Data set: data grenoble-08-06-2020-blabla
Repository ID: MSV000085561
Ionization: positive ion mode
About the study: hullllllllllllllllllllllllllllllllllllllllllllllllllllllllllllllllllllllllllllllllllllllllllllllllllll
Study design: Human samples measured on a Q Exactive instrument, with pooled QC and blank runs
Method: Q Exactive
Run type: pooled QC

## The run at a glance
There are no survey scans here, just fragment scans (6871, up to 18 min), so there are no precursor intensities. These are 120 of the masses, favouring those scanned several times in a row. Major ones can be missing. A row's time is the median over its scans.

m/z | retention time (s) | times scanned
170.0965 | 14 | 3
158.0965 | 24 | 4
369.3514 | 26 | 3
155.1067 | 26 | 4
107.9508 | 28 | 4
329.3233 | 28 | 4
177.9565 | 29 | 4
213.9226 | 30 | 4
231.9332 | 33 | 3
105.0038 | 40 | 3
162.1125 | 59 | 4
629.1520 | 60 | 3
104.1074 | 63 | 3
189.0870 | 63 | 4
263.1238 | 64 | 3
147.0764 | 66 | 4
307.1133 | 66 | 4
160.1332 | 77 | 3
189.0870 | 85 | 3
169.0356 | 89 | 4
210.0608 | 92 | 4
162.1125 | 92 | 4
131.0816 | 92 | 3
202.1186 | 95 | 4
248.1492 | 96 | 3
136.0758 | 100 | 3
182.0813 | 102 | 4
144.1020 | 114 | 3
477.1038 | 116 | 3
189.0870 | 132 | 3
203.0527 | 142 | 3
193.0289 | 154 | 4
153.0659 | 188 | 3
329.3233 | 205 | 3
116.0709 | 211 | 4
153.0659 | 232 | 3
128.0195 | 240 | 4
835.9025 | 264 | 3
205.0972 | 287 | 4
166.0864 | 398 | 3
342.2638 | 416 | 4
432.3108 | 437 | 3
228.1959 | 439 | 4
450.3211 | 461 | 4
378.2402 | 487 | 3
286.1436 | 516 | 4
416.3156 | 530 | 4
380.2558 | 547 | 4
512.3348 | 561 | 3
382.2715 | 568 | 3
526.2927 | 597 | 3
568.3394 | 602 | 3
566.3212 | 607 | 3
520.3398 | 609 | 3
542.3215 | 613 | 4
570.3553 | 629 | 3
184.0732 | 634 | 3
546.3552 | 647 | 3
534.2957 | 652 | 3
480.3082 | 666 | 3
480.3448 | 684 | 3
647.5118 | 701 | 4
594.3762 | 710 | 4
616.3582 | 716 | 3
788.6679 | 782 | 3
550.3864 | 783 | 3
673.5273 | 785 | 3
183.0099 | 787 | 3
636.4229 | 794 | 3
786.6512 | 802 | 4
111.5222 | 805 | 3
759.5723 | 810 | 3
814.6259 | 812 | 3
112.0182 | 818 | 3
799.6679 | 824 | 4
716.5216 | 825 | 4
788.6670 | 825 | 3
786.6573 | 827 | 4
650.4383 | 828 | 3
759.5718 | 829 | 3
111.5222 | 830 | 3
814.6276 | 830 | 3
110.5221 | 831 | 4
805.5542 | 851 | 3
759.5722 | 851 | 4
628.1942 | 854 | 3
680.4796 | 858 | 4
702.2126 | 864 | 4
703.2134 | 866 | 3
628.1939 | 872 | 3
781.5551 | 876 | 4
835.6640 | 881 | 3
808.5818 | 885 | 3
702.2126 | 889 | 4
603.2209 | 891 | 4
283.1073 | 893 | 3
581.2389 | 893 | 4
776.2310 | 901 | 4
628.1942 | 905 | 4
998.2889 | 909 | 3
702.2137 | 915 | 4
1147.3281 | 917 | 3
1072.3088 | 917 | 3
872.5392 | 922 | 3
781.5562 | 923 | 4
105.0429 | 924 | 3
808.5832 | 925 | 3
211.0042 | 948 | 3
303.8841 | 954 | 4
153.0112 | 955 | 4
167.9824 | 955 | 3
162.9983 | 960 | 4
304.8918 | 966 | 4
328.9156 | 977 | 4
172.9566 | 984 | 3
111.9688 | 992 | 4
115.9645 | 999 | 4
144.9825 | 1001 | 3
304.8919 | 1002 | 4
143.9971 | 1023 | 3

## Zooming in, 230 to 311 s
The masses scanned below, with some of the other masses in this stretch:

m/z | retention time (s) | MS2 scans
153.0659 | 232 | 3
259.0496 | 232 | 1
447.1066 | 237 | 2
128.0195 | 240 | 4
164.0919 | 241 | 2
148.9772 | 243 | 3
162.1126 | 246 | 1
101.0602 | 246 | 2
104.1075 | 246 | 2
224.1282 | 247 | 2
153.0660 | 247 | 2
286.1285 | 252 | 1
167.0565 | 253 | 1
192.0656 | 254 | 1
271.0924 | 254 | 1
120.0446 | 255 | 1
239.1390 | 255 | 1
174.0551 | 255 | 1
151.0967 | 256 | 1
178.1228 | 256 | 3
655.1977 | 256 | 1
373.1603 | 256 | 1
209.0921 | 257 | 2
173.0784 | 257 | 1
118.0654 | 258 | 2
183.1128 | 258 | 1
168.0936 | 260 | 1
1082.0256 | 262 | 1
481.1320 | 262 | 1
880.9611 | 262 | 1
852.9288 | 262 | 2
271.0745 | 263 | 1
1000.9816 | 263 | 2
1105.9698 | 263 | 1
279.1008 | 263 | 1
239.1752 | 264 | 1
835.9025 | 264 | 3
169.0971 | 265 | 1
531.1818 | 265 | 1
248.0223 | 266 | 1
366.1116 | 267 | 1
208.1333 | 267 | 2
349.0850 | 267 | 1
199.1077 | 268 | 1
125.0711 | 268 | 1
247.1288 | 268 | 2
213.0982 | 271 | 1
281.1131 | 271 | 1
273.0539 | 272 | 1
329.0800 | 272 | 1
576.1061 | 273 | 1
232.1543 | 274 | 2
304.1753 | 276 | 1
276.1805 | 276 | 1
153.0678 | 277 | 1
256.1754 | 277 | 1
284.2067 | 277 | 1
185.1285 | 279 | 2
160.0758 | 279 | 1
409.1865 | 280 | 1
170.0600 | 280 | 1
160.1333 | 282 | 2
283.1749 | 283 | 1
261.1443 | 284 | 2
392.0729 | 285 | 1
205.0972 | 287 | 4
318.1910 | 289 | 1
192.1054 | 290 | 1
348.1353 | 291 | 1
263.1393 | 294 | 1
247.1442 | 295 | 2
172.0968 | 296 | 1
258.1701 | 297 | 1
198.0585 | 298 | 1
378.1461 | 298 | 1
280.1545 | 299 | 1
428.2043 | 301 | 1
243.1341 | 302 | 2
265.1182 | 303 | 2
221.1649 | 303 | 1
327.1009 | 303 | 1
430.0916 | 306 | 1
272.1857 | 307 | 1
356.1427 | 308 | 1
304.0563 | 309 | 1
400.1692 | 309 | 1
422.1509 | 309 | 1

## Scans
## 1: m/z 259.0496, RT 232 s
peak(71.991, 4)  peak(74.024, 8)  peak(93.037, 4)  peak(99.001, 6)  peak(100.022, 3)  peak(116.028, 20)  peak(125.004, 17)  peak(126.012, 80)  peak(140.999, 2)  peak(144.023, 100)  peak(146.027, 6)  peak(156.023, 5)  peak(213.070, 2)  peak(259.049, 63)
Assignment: Ion C8H11N4O4S+, likely [M+H]+ of C8H10N4O4S; structure open. Confidence 0.95.
Peak formulas, by exact mass: 71.991 C2H2NS+ (C6H9N3O4 lost) | 74.024 C2H4NO2+ (C6H7N3O2S lost) | 99.001 C3H3N2S+ (C5H8N2O4 lost) | 116.028 C3H6N3S+ (C5H5NO4 lost) | 125.004 C4H3N3S+• | 126.012 C4H4N3S+ (C4H7NO4 lost) | 144.023 C4H6N3OS+ (C4H5NO3 lost) | 156.023 C5H6N3OS+ (C3H5NO3 lost) | 259.049 C8H11N4O4S+ precursor
Ranked candidates for C8H10N4O4S [M+H]+: CON=C(C(=O)NCC(=O)O)c1csc(N)n1 (in silico) (20%) | Nc1nc(C(C=O)=NOCC(N)C(=O)O)cs1 (4%) | something else (76%)

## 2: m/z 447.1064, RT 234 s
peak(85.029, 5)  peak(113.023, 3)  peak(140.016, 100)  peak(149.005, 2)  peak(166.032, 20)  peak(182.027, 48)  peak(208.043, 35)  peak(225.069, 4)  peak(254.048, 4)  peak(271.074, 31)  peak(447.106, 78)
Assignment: Ion C17H23N2O10S+, likely [M+H]+ of C17H22N2O10S; structure open. Confidence 0.97. Likely class: Carboxylic acids and derivatives.
Peak formulas, by exact mass: 85.029 C4H5O2+ | 140.016 C6H6NOS+ | 166.032 C8H8NOS+ | 182.027 C8H8NO2S+ | 208.043 C10H10NO2S+ | 225.069 C10H13N2O2S+ | 447.106 C17H23N2O10S+ precursor
Ranked candidates for C17H22N2O10S [M+H]+: CC(=O)Nc1ccc(OC2OC(C(=O)O)C(O)C(O)C2O)c(SCC(N)C(=O)O)c1 (in silico) (9%) | CC(=O)Nc1ccc(O)c(SCC(N)C(=O)OC2OC(C(=O)O)C(O)C(O)C2O)c1 (in silico) (3%) | something else (88%)

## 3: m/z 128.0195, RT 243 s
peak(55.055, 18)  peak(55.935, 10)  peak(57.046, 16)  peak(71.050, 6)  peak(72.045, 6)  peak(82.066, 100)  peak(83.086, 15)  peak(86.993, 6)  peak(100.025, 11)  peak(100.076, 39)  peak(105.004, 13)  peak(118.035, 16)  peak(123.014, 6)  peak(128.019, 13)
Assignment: Losses from the precursor: CO to 100.025.

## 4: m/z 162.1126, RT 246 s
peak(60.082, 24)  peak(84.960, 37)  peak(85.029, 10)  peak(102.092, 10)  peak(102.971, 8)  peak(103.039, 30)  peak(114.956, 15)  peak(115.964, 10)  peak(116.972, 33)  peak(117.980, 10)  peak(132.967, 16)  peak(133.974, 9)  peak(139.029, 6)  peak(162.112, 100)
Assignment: Ion formula probably C7H16NO3+. This scan alone may not settle the call.

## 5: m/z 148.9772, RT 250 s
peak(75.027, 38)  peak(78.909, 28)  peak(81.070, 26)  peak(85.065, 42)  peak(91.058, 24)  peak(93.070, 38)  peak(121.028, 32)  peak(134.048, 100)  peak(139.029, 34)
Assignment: No confident match or formula.

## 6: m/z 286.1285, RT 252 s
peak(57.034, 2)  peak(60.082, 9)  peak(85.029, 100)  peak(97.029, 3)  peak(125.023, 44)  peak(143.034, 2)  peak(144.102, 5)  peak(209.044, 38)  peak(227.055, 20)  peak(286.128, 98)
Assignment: Ion formula C13H20NO6+; adduct and structure open. Confidence 0.99.
Peak formulas, by exact mass: 60.082 C3H10N+ | 85.029 C4H5O2+ | 125.023 C6H5O3+ (C7H15NO3 lost) | 144.102 C7H14NO2+ (C6H6O4 lost) | 209.044 C10H9O5+ | 227.055 C10H11O6+ (C3H9N lost) | 286.128 C13H20NO6+ precursor

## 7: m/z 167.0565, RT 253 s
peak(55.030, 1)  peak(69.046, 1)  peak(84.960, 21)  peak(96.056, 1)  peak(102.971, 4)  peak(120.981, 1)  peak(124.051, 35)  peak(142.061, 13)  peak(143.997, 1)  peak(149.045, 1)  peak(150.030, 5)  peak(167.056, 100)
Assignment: Ion C6H7N4O2+, likely [M+H]+ of C6H6N4O2; structure open. Confidence 1.00. Likely class: Imidazopyrimidines.
Peak formulas, by exact mass: 124.051 C5H6N3O+ (HNCO lost) | 150.030 C6H4N3O2+ (NH3 lost) | 167.056 C6H7N4O2+ precursor
Ranked candidates for C6H6N4O2 [M+H]+: 7-methylxanthine, Cn1cnc2nc(O)nc(O)c21 (26%) | 8-Methylxanthine, Cc1nc2[nH]c(=O)[nH]c(=O)c2[nH]1 (9%) | 9-Methylxanthine, Cn1cnc2c(=O)[nH]c(=O)[nH]c21 (5%) | 5-amino-3-methylimidazo[4,5-d][1,3]oxazin-7-one, Cn1cnc2c(=O)oc(N)nc21 (3%) | something else (57%)

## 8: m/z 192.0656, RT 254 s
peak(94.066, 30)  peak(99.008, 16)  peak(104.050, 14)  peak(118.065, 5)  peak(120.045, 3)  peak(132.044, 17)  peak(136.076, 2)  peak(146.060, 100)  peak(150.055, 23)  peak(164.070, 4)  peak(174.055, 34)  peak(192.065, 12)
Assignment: Ion formula C10H10NO3+; adduct and structure open. Confidence 1.00.
Peak formulas, by exact mass: 94.066 C6H8N+ (C4H2O3 lost) | 99.008 C4H3O3+ (C6H7N lost) | 104.050 C7H6N+ (C3H4O3 lost) | 118.065 C8H8N+ (C2H2O3 lost) | 132.044 C8H6NO+ (C2H4O2 lost) | 146.060 C9H8NO+ (CH2O2 lost) | 150.055 C8H8NO2+ (C2H2O lost) | 164.070 C9H10NO2+ (CO lost) | 174.055 C10H8NO2+ (H2O lost) | 192.065 C10H10NO3+ precursor

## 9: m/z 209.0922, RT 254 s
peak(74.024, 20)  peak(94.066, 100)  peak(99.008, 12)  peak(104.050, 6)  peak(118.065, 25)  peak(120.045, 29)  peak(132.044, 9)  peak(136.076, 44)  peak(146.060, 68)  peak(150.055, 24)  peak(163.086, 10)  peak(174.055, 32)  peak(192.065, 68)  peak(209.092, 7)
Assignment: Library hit: Kynurenine; C10H12N2O3; [M+H]+; Nc1ccccc1C(=O)CC(N)C(=O)O. Compound class: Organooxygen compounds.
Peak formulas, by exact mass: 74.024 C2H4NO2+ (C8H9NO lost) | 94.066 C6H8N+ from *c1ccccc1N | 99.008 C4H3O3+ (C6H10N2 lost) | 104.050 C7H6N+ (C3H7NO3 lost) | 118.065 C8H8N+ (C2H5NO3 lost) | 120.045 C7H6NO+ from *C(=O)c1ccccc1N | 132.044 C8H6NO+ (C2H7NO2 lost) | 136.076 C8H10NO+ from *CC(=O)c1ccccc1N | 146.060 C9H8NO+ (CH5NO2 lost) | 150.055 C8H8NO2+ (C2H5NO lost) | 163.086 C9H11N2O+ (CH2O2 lost) | 174.055 C10H8NO2+ (H2O + NH3 lost) | 192.065 C10H10NO3+ (NH3 lost) | 209.092 C10H13N2O3+ precursor

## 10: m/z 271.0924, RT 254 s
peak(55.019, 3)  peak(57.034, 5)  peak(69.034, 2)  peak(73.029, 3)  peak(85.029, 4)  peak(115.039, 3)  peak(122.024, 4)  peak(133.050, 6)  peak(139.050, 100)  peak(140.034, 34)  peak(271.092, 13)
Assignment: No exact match. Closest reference: Nicotinamide riboside, NC(=O)c1ccc[n+](C2OC(CO)C(O)C2O)c1 ([M]+ 255.0975), shifted by +15.9949 (+O). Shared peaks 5, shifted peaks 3. Ion formula C11H15N2O6+. The formula is firmer than the structure.
Peak formulas, by exact mass: 55.019 C3H3O+ | 57.034 C3H5O+ | 69.034 C4H5O+ | 73.029 C3H5O2+ (C8H10N2O4 lost) | 85.029 C4H5O2+ (C7H10N2O4 lost) | 122.024 C6H4NO2+ (C5H11NO4 lost) | 139.050 C6H7N2O2+ (C5H8O4 lost) | 271.092 C11H15N2O6+ precursor

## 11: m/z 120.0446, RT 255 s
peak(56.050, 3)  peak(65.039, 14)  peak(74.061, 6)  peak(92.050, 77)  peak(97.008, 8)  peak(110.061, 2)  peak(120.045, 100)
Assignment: Ion formula C7H6NO+; adduct and structure open. Possibly formed in the source. Confidence 1.00.
Peak formulas, by exact mass: 65.039 C5H5+ (C2HNO lost) | 92.050 C6H6N+ (CO lost) | 120.045 C7H6NO+ precursor

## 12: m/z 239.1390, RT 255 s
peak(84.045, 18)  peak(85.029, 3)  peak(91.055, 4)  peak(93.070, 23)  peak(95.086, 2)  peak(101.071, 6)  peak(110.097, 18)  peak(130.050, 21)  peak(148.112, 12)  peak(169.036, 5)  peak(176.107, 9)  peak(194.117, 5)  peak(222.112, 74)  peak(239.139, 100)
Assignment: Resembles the [M+H]+ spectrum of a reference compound (NC(=O)CCC(NCCc1ccccc1)C(=O)O, m/z 251.1390); the precursor differs by -C. (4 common, 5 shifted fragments) So [M+H]+ of C12H18N2O3. Treat the relationship as a lead only.
Peak formulas, by exact mass: 84.045 C4H6NO+ (C8H13NO2 lost) | 85.029 C4H5O2+ (C8H14N2O lost) | 93.070 C7H9+ (C5H10N2O3 lost) | 110.097 C7H12N+ (C5H7NO3 lost) | 130.050 C5H8NO3+ (C7H11N lost) | 148.112 C10H14N+ (C2H5NO3 lost) | 176.107 C11H14NO+ (CH5NO2 lost) | 222.112 C12H16NO3+ (NH3 lost) | 239.139 C12H19N2O3+ precursor

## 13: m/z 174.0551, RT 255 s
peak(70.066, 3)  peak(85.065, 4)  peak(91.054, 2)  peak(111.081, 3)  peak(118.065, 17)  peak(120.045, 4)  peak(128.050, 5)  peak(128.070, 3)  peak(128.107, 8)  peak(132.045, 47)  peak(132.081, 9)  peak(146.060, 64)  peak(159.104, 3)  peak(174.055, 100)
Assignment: Ion formula C10H8NO2+; adduct and structure open. Possibly formed in the source. Confidence 1.00.
Peak formulas, by exact mass: 118.065 C8H8N+ (C2O2 lost) | 120.045 C7H6NO+ (C3H2O lost) | 128.050 C9H6N+ (CH2O2 lost) | 132.045 C8H6NO+ (C2H2O lost) | 146.060 C9H8NO+ (CO lost) | 174.055 C10H8NO2+ precursor

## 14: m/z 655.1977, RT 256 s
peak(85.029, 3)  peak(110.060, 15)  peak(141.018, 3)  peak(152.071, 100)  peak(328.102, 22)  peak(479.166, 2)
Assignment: Ion formula C28H35N2O16+; adduct and structure open. Confidence 0.99. Likely class: Organooxygen compounds.
Peak formulas, by exact mass: 110.060 C6H8NO+ | 152.071 C8H10NO2+

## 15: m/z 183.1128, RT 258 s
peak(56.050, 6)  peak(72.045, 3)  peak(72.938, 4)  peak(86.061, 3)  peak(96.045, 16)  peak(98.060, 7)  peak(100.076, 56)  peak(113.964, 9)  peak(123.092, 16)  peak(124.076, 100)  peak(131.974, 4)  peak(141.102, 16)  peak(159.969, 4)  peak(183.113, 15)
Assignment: Ion formula C9H15N2O2+; adduct and structure open. Confidence 0.97.
Peak formulas, by exact mass: 56.050 C3H6N+ (C6H9NO2 lost) | 96.045 C5H6NO+ (C4H9NO lost) | 98.060 C5H8NO+ (C4H7NO lost) | 100.076 C5H10NO+ (C4H5NO lost) | 123.092 C7H11N2+ (C2H4O2 lost) | 124.076 C7H10NO+ (C2H5NO lost) | 141.102 C7H13N2O+ (C2H2O lost) | 183.113 C9H15N2O2+ precursor
Ranked candidates for C9H14N2O2 [M+H]+: CC(=O)NCCCN1CC=CC1=O (in silico) (9%) | CC#CC(=O)NCCCNC(C)=O (in silico) (4%) | something else (87%)

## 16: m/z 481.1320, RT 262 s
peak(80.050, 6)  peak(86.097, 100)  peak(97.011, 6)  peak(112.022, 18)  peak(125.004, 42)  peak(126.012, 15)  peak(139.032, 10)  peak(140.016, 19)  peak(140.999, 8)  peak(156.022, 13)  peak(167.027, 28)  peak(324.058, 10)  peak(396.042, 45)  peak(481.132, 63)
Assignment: Ion formula C19H25N6O5S2+; adduct and structure open. Confidence 1.00. Likely class: Lactams.
Peak formulas, by exact mass: 80.050 C5H6N+ | 86.097 C5H12N+ | 97.011 C5H5S+ | 112.022 C5H6NS+ | 125.004 C4H3N3S+• | 126.012 C4H4N3S+ | 139.032 C6H7N2S+ | 140.016 C6H6NOS+ | 156.022 C5H6N3OS+ | 167.027 C7H7N2OS+ | 481.132 C19H25N6O5S2+ precursor

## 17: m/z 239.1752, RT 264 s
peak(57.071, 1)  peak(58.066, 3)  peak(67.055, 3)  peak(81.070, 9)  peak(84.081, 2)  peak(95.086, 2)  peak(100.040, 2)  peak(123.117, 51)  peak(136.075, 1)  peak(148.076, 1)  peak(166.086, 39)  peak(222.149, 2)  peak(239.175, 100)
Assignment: Ion C13H23N2O2+, likely [M+H]+ of C13H22N2O2; structure open. Confidence 0.99.
Peak formulas, by exact mass: 58.066 C3H8N+ (C10H15NO2 lost) | 67.055 C5H7+ (C8H16N2O2 lost) | 81.070 C6H9+ (C7H14N2O2 lost) | 95.086 C7H11+ (C6H12N2O2 lost) | 100.040 C4H6NO2+ (C9H17N lost) | 123.117 C9H15+ (C4H8N2O2 lost) | 166.086 C9H12NO2+ (C4H11N lost) | 239.175 C13H23N2O2+ precursor
Ranked candidates for C13H22N2O2 [M+H]+: 1-(2,2,6,6-tetramethylpiperidin-4-yl)pyrrolidine-2,5-dione, CC1(C)CC(N2C(=O)CCC2=O)CC(C)(C)N1 (49%) | 1-(2,2,6,6-tetramethylpiperidin-4-yl)pyrrolidine-2,4-dione, CC1(C)CC(N2CC(=O)CC2=O)CC(C)(C)N1 (12%) | 3-(2,2,6,6-tetramethylpiperidin-4-yl)pyrrolidine-2,5-dione, CC1(C)CC(C2CC(=O)NC2=O)CC(C)(C)N1 (4%) | something else (35%)

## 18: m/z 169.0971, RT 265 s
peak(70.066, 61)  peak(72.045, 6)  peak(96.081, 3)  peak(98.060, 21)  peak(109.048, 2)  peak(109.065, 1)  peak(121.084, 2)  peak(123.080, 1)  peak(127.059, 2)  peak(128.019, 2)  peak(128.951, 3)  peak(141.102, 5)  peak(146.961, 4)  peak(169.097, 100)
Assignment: Ion formula C8H13N2O2+; adduct and structure open. Confidence 1.00. Likely class: Carboxylic acids and derivatives.
Peak formulas, by exact mass: 70.066 C4H8N+ (C4H5NO2 lost) | 72.045 C3H6NO+ (C5H7NO lost) | 96.081 C6H10N+ (C2H3NO2 lost) | 98.060 C5H8NO+ (C3H5NO lost) | 141.102 C7H13N2O+ (CO lost) | 169.097 C8H13N2O2+ precursor

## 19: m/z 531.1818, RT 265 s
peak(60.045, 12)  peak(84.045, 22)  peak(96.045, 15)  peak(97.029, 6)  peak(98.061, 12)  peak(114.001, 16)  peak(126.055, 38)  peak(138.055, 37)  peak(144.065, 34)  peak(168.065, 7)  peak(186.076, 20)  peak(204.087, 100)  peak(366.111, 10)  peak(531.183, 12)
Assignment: Ion C22H31N2O13+, likely [M+H]+ of C22H30N2O13; structure open. Confidence 0.96. Likely class: Organooxygen compounds.
Peak formulas, by exact mass: 60.045 C2H6NO+ | 84.045 C4H6NO+ | 96.045 C5H6NO+ | 97.029 C5H5O2+ | 98.061 C5H8NO+ | 126.055 C6H8NO2+ | 138.055 C7H8NO2+ | 144.065 C6H10NO3+ | 168.065 C8H10NO3+ | 186.076 C8H12NO4+ | 204.087 C8H14NO5+ | 531.183 C22H31N2O13+ precursor

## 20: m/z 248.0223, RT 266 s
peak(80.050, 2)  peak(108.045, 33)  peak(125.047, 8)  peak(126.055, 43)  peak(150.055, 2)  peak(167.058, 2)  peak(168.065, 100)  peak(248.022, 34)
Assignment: Ion C8H10NO6S+, likely [M+H]+ of C8H9NO6S; structure open. Confidence 1.00.
Peak formulas, by exact mass: 108.045 C6H6NO+ (C2H4O5S lost) | 126.055 C6H8NO2+ (C2H2O4S lost) | 168.065 C8H10NO3+ (SO3 lost) | 248.022 C8H10NO6S+ precursor

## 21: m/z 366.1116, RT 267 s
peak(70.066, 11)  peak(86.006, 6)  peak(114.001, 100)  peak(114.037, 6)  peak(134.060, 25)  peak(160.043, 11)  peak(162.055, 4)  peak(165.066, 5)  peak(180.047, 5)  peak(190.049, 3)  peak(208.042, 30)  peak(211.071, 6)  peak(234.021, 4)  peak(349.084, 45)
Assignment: C16H19N3O5S, seen as [M+H]+. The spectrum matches Amoxicillin, c1cc(O)ccc1C(N)C(=O)NC1C(=O)N2C1SC(C)(C)C2C(=O)O (MSI level 2).
Peak formulas, by exact mass: 70.066 C4H8N+ | 86.006 C3H4NS+ | 114.001 C4H4NOS+ | 114.037 C5H8NS+ | 134.060 C8H8NO+ | 160.043 C6H10NO2S+ | 162.055 C9H8NO2+ | 165.066 C8H9N2O2+ from *NC(=O)C(N)c1ccc(O)cc1 | 208.042 C10H10NO2S+ (C6H10N2O3 lost) | 211.071 C9H11N2O4+ (C7H9NOS lost)

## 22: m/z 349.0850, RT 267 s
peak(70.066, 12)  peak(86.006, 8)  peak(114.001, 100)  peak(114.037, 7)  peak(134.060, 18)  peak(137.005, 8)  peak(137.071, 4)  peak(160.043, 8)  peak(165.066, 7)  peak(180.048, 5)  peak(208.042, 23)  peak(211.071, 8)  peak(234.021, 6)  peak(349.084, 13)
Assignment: Elutes with scan 21, and together they fit one molecule, C16H19N3O5S, as [M+H]+ there and [M+H-NH3]+ here. That would make the ion C16H17N2O5S+.
Peak formulas, by exact mass: 70.066 C4H8N+ | 86.006 C3H4NS+ | 114.001 C4H4NOS+ | 114.037 C5H8NS+ | 134.060 C8H8NO+ | 137.005 C7H5OS+ | 160.043 C6H10NO2S+ (C10H7NO3 lost) | 165.066 C8H9N2O2+ (C8H8O3S lost) | 180.048 C9H10NOS+ (C7H7NO4 lost) | 208.042 C10H10NO2S+ (C6H7NO3 lost) | 211.071 C9H11N2O4+ (C7H6OS lost) | 349.084 C16H17N2O5S+ precursor

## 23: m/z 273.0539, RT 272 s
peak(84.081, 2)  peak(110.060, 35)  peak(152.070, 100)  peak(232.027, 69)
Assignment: Ion formula C10H13N2O5S+; adduct and structure open. Confidence 0.98.
Peak formulas, by exact mass: 110.060 C6H8NO+ (C4H5NO4S lost) | 152.070 C8H10NO2+ (C2H3NO3S lost)

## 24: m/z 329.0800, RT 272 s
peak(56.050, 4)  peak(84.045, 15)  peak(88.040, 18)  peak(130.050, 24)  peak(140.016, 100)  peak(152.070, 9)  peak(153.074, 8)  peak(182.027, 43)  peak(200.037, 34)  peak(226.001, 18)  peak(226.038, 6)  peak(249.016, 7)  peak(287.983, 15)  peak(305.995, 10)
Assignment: Ion C13H17N2O6S+, likely [M+H]+ of C13H16N2O6S; structure open. Confidence 0.98. Likely class: Carboxylic acids and derivatives.
Peak formulas, by exact mass: 56.050 C3H6N+ | 84.045 C4H6NO+ | 88.040 C3H6NO2+ | 130.050 C5H8NO3+ (C8H9NO3S lost) | 140.016 C6H6NOS+ (C7H11NO5 lost) | 152.070 C8H10NO2+ (C5H7NO4S lost) | 153.074 C9H13S+ (C4H4N2O6 lost) | 182.027 C8H8NO2S+ (C5H9NO4 lost) | 200.037 C8H10NO3S+ (C5H7NO3 lost)
Ranked candidates for C13H16N2O6S [M+H]+: CC(=O)Nc1ccc(O)c(S(=O)CC(NC(C)=O)C(=O)O)c1 (in silico) (14%) | something else (86%)

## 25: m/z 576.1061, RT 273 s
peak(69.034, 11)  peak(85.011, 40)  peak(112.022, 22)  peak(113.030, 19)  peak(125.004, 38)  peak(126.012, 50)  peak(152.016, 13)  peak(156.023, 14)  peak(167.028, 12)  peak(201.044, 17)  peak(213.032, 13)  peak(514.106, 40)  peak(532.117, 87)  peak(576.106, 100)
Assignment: Ion C20H26N5O11S2+, likely [M+H]+ of C20H25N5O11S2; structure open. Confidence 0.92.
Peak formulas, by exact mass: 69.034 C4H5O+ | 85.011 C4H5S+ | 112.022 C5H6NS+ | 125.004 C4H3N3S+• | 126.012 C4H4N3S+ | 152.016 C7H6NOS+ | 156.023 C5H6N3OS+ | 167.028 C7H7N2OS+ | 201.044 C5H13O6S+ | 514.106 C19H24N5O8S2+ (CH2O3 lost) | 532.117 C19H26N5O9S2+ (CO2 lost) | 576.106 C20H26N5O11S2+ precursor

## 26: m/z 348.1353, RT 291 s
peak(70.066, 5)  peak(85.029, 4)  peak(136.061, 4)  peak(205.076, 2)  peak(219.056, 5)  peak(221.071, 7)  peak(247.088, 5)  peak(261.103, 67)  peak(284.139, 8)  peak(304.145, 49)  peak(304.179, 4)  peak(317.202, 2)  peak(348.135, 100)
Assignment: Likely Ofloxacin impurity e, CC1COc2c(N3CCNCC3)c(F)cc3c(=O)c(C(=O)O)cn1c23 (C17H18FN3O4, [M+H]+). Confidence 0.76. Likely class: Quinolines and derivatives.
Peak formulas, by exact mass: 70.066 C4H8N+ | 85.029 C4H5O2+ | 136.061 C4H10NO4+ | 221.071 C14H9N2O+ | 348.135 C17H19FN3O4+ precursor
Ranked candidates for C17H18FN3O4 [M+H]+: Ofloxacin impurity e, CC1COc2c(N3CCNCC3)c(F)cc3c(=O)c(C(=O)O)cn1c23 (76%) | something else (24%)

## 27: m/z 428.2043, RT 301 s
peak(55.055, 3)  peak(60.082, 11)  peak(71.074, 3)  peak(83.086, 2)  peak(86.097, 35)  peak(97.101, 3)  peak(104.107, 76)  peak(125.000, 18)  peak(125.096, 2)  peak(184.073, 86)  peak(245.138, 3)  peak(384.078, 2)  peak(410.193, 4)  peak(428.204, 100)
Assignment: Probably LPC 9:1;O2, C17H34NO9P, as [M+H]+. Confidence 0.78.
Peak formulas, by exact mass: 60.082 C3H10N+ | 86.097 C5H12N+ | 104.107 C5H14NO+ | 125.000 C2H6O4P+ | 184.073 C5H15NO4P+ | 428.204 C17H35NO9P+ precursor

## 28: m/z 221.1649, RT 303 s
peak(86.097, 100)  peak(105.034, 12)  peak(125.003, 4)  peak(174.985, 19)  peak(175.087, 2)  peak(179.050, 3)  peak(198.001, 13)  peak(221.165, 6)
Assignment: Tentatively prilocaine, CCCNC(C)C(=O)Nc1ccccc1C (C13H20N2O, [M+H]+). Confidence 0.64. Likely class: Carboxylic acids and derivatives.
Peak formulas, by exact mass: 86.097 C5H12N+ (C8H9NO lost) | 105.034 C7H5O+ (C6H16N2 lost) | 221.165 C13H21N2O+ precursor
Ranked candidates for C13H20N2O [M+H]+: prilocaine, CCCNC(C)C(=O)Nc1ccccc1C (64%) | something else (36%)

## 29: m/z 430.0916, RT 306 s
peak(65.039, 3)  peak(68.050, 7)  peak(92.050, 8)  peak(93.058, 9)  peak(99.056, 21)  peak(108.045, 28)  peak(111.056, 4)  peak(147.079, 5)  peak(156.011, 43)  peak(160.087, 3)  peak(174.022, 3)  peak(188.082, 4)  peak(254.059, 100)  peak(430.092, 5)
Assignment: Likely Cc1cc(N(C2OC(C(=O)O)C(O)C(O)C2O)S(=O)(=O)c2ccc(N)cc2)no1 (C16H19N3O9S, [M+H]+). Confidence 0.72. Likely class: Organooxygen compounds.
Peak formulas, by exact mass: 68.050 C4H6N+ | 92.050 C6H6N+ from *c1ccc(N)cc1 | 99.056 C4H7N2O+ | 108.045 C6H6NO+ | 111.056 C5H7N2O+ | 156.011 C6H6NO2S+ from *S(=O)(=O)c1ccc(N)cc1 | 188.082 C10H10N3O+ | 254.059 C10H12N3O3S+ from *N(c1cc(C)on1)S(=O)(=O)c1ccc(N)cc1 | 430.092 C16H20N3O9S+ precursor
Ranked candidates for C16H19N3O9S [M+H]+: Cc1cc(N(C2OC(C(=O)O)C(O)C(O)C2O)S(=O)(=O)c2ccc(N)cc2)no1 (72%) | Cc1cc(N(C(=O)C2OC(O)C(O)C(O)C2O)S(=O)(=O)c2ccc(N)cc2)no1 (4%) | something else (24%)

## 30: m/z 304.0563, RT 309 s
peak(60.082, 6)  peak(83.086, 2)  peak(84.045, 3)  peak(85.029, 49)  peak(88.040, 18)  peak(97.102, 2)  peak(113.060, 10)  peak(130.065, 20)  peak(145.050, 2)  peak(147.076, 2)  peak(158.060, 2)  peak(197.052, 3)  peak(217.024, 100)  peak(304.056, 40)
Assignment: No confident match or formula.

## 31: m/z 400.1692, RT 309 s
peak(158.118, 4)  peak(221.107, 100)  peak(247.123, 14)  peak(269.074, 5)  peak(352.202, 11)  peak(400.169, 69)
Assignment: Best structure, with high confidence: Quetiapine Sulfoxide, [O-][S+]1c2ccccc2N=C(N2CCN(CCOCCO)CC2)c2ccccc21 (C21H25N3O3S, [M+H]+). Confidence 0.94. Likely class: Benzothiazepines.
Peak formulas, by exact mass: 158.118 C8H16NO2+ | 221.107 C15H13N2+ (C6H13NO3S lost) | 247.123 C17H15N2+ (C4H11NO3S lost) | 400.169 C21H26N3O3S+ precursor
Ranked candidates for C21H25N3O3S [M+H]+: Quetiapine Sulfoxide, [O-][S+]1c2ccccc2N=C(N2CCN(CCOCCO)CC2)c2ccccc21 (94%) | something else (6%)

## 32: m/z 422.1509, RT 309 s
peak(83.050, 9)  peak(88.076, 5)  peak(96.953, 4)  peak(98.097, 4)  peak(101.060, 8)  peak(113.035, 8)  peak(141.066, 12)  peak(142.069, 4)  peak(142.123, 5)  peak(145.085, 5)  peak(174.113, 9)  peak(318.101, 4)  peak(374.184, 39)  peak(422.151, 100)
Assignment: Appears at about the same time as scan 31, and together they fit one molecule, C21H25N3O3S, as [M+H]+ there and [M+Na]+ here. That would make the ion C21H25N3NaO3S+.
Peak formulas, by exact mass: 83.050 C5H7O+ | 88.076 C4H10NO+ | 98.097 C6H12N+ | 101.060 C5H9O2+ | 113.035 C4H5N2O2+ | 141.066 C6H9N2O2+ | 142.123 C8H16NO+ | 145.085 C7H13O3+ | 174.113 C8H16NO3+ | 422.151 C21H25N3NaO3S+ precursor

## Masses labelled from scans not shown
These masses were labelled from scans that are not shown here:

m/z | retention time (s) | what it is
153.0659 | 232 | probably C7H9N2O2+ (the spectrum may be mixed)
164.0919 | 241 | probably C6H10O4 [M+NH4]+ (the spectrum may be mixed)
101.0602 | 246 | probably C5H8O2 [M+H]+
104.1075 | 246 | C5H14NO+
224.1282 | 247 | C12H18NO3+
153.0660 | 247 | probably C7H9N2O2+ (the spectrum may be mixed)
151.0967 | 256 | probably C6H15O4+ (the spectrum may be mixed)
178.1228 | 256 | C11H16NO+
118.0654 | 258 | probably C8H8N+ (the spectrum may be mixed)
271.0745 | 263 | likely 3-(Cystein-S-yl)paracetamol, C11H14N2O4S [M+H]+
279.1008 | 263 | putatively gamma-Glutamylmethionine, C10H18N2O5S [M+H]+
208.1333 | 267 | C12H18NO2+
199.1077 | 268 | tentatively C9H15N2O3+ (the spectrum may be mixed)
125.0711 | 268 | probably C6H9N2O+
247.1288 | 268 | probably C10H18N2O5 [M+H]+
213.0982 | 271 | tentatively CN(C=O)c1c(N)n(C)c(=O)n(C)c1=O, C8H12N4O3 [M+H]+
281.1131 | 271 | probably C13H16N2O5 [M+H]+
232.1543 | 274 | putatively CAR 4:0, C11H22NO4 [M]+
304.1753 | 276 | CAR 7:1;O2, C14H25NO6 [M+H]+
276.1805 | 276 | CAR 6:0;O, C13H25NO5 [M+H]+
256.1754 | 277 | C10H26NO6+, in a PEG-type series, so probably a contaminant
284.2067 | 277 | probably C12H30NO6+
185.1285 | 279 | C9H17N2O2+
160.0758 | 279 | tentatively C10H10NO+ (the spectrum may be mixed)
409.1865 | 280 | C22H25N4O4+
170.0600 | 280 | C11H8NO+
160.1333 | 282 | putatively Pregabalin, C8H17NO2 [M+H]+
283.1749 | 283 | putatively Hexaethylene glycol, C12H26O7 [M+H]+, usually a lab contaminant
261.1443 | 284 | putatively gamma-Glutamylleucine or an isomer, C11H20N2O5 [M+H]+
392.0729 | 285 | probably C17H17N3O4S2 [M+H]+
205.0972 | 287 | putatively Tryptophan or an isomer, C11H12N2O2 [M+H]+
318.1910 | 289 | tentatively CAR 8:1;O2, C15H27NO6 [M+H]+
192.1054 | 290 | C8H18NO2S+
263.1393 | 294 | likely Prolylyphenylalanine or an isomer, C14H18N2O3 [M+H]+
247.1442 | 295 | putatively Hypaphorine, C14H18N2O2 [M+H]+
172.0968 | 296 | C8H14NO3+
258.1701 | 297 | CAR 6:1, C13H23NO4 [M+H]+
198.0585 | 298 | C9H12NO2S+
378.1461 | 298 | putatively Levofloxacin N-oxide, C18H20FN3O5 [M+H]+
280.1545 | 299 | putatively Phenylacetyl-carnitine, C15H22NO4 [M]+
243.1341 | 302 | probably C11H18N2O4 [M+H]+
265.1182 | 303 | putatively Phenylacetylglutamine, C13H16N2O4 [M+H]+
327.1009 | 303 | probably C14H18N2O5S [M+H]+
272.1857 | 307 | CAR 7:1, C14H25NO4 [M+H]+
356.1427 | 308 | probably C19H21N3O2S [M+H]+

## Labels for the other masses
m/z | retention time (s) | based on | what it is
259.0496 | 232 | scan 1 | probably C8H10N4O4S [M+H]+
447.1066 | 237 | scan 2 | probably C17H22N2O10S [M+H]+
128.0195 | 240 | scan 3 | unassigned
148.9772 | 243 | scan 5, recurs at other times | unassigned (perhaps background, or a peak's tail)
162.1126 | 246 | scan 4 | tentatively C7H16NO3+
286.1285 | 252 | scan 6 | C13H20NO6+
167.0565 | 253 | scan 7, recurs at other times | probably C6H6N4O2 [M+H]+ (perhaps background, or a peak's tail)
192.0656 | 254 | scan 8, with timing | probably [M+H-NH3]+ of the molecule that gives 209.0921 (putatively Kynurenine)
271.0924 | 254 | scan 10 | C11H15N2O6+
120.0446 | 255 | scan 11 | C7H6NO+
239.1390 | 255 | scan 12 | probably C12H18N2O3 [M+H]+
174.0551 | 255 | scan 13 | C10H8NO2+
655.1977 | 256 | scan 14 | C28H35N2O16+
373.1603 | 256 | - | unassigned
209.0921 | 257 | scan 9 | putatively Kynurenine, C10H12N2O3 [M+H]+
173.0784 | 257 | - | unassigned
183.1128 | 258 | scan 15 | C9H15N2O2+
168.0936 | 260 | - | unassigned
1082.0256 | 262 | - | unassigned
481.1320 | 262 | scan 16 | C19H25N6O5S2+
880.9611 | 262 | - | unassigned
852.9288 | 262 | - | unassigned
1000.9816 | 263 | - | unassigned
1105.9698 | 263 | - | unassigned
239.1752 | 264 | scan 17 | probably C13H22N2O2 [M+H]+
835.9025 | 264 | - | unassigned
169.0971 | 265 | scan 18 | C8H13N2O2+
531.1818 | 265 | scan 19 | probably C22H30N2O13 [M+H]+
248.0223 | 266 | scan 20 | probably C8H9NO6S [M+H]+
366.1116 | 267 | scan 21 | putatively Amoxicillin, C16H19N3O5S [M+H]+
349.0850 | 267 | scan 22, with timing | probably [M+H-NH3]+ of the molecule that gives 366.1116 (putatively Amoxicillin)
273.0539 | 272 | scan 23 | C10H13N2O5S+
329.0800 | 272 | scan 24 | probably C13H16N2O6S [M+H]+
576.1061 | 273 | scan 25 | probably C20H25N5O11S2 [M+H]+
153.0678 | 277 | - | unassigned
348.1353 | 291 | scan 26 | likely Ofloxacin impurity e, C17H18FN3O4 [M+H]+
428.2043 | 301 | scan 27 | likely LPC 9:1;O2, C17H34NO9P [M+H]+
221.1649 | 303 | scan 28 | tentatively prilocaine, C13H20N2O [M+H]+
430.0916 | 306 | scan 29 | likely Cc1cc(N(C2OC(C(=O)O)C(O)C(O)C2O)S(=O)(=O)c2ccc(N)cc2)no1, C16H19N3O9S [M+H]+
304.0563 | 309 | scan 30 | unassigned
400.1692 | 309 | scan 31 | Quetiapine Sulfoxide, C21H25N3O3S [M+H]+
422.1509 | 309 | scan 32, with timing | probably [M+Na]+ of the molecule that gives 400.1692 (Quetiapine Sulfoxide)

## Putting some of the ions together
- At 257 s, 2 masses probably come from one molecule, putatively Kynurenine (C10H12N2O3): 209.0921 [M+H]+ and 192.0656 [M+H-NH3]+.
- At 267 s, 2 masses probably come from one molecule, putatively Amoxicillin (C16H19N3O5S): 366.1116 [M+H]+ and 349.0850 [M+H-NH3]+.
- At 309 s, 2 masses probably come from one molecule, Quetiapine Sulfoxide (C21H25N3O3S): 400.1692 [M+H]+ and 422.1509 [M+Na]+.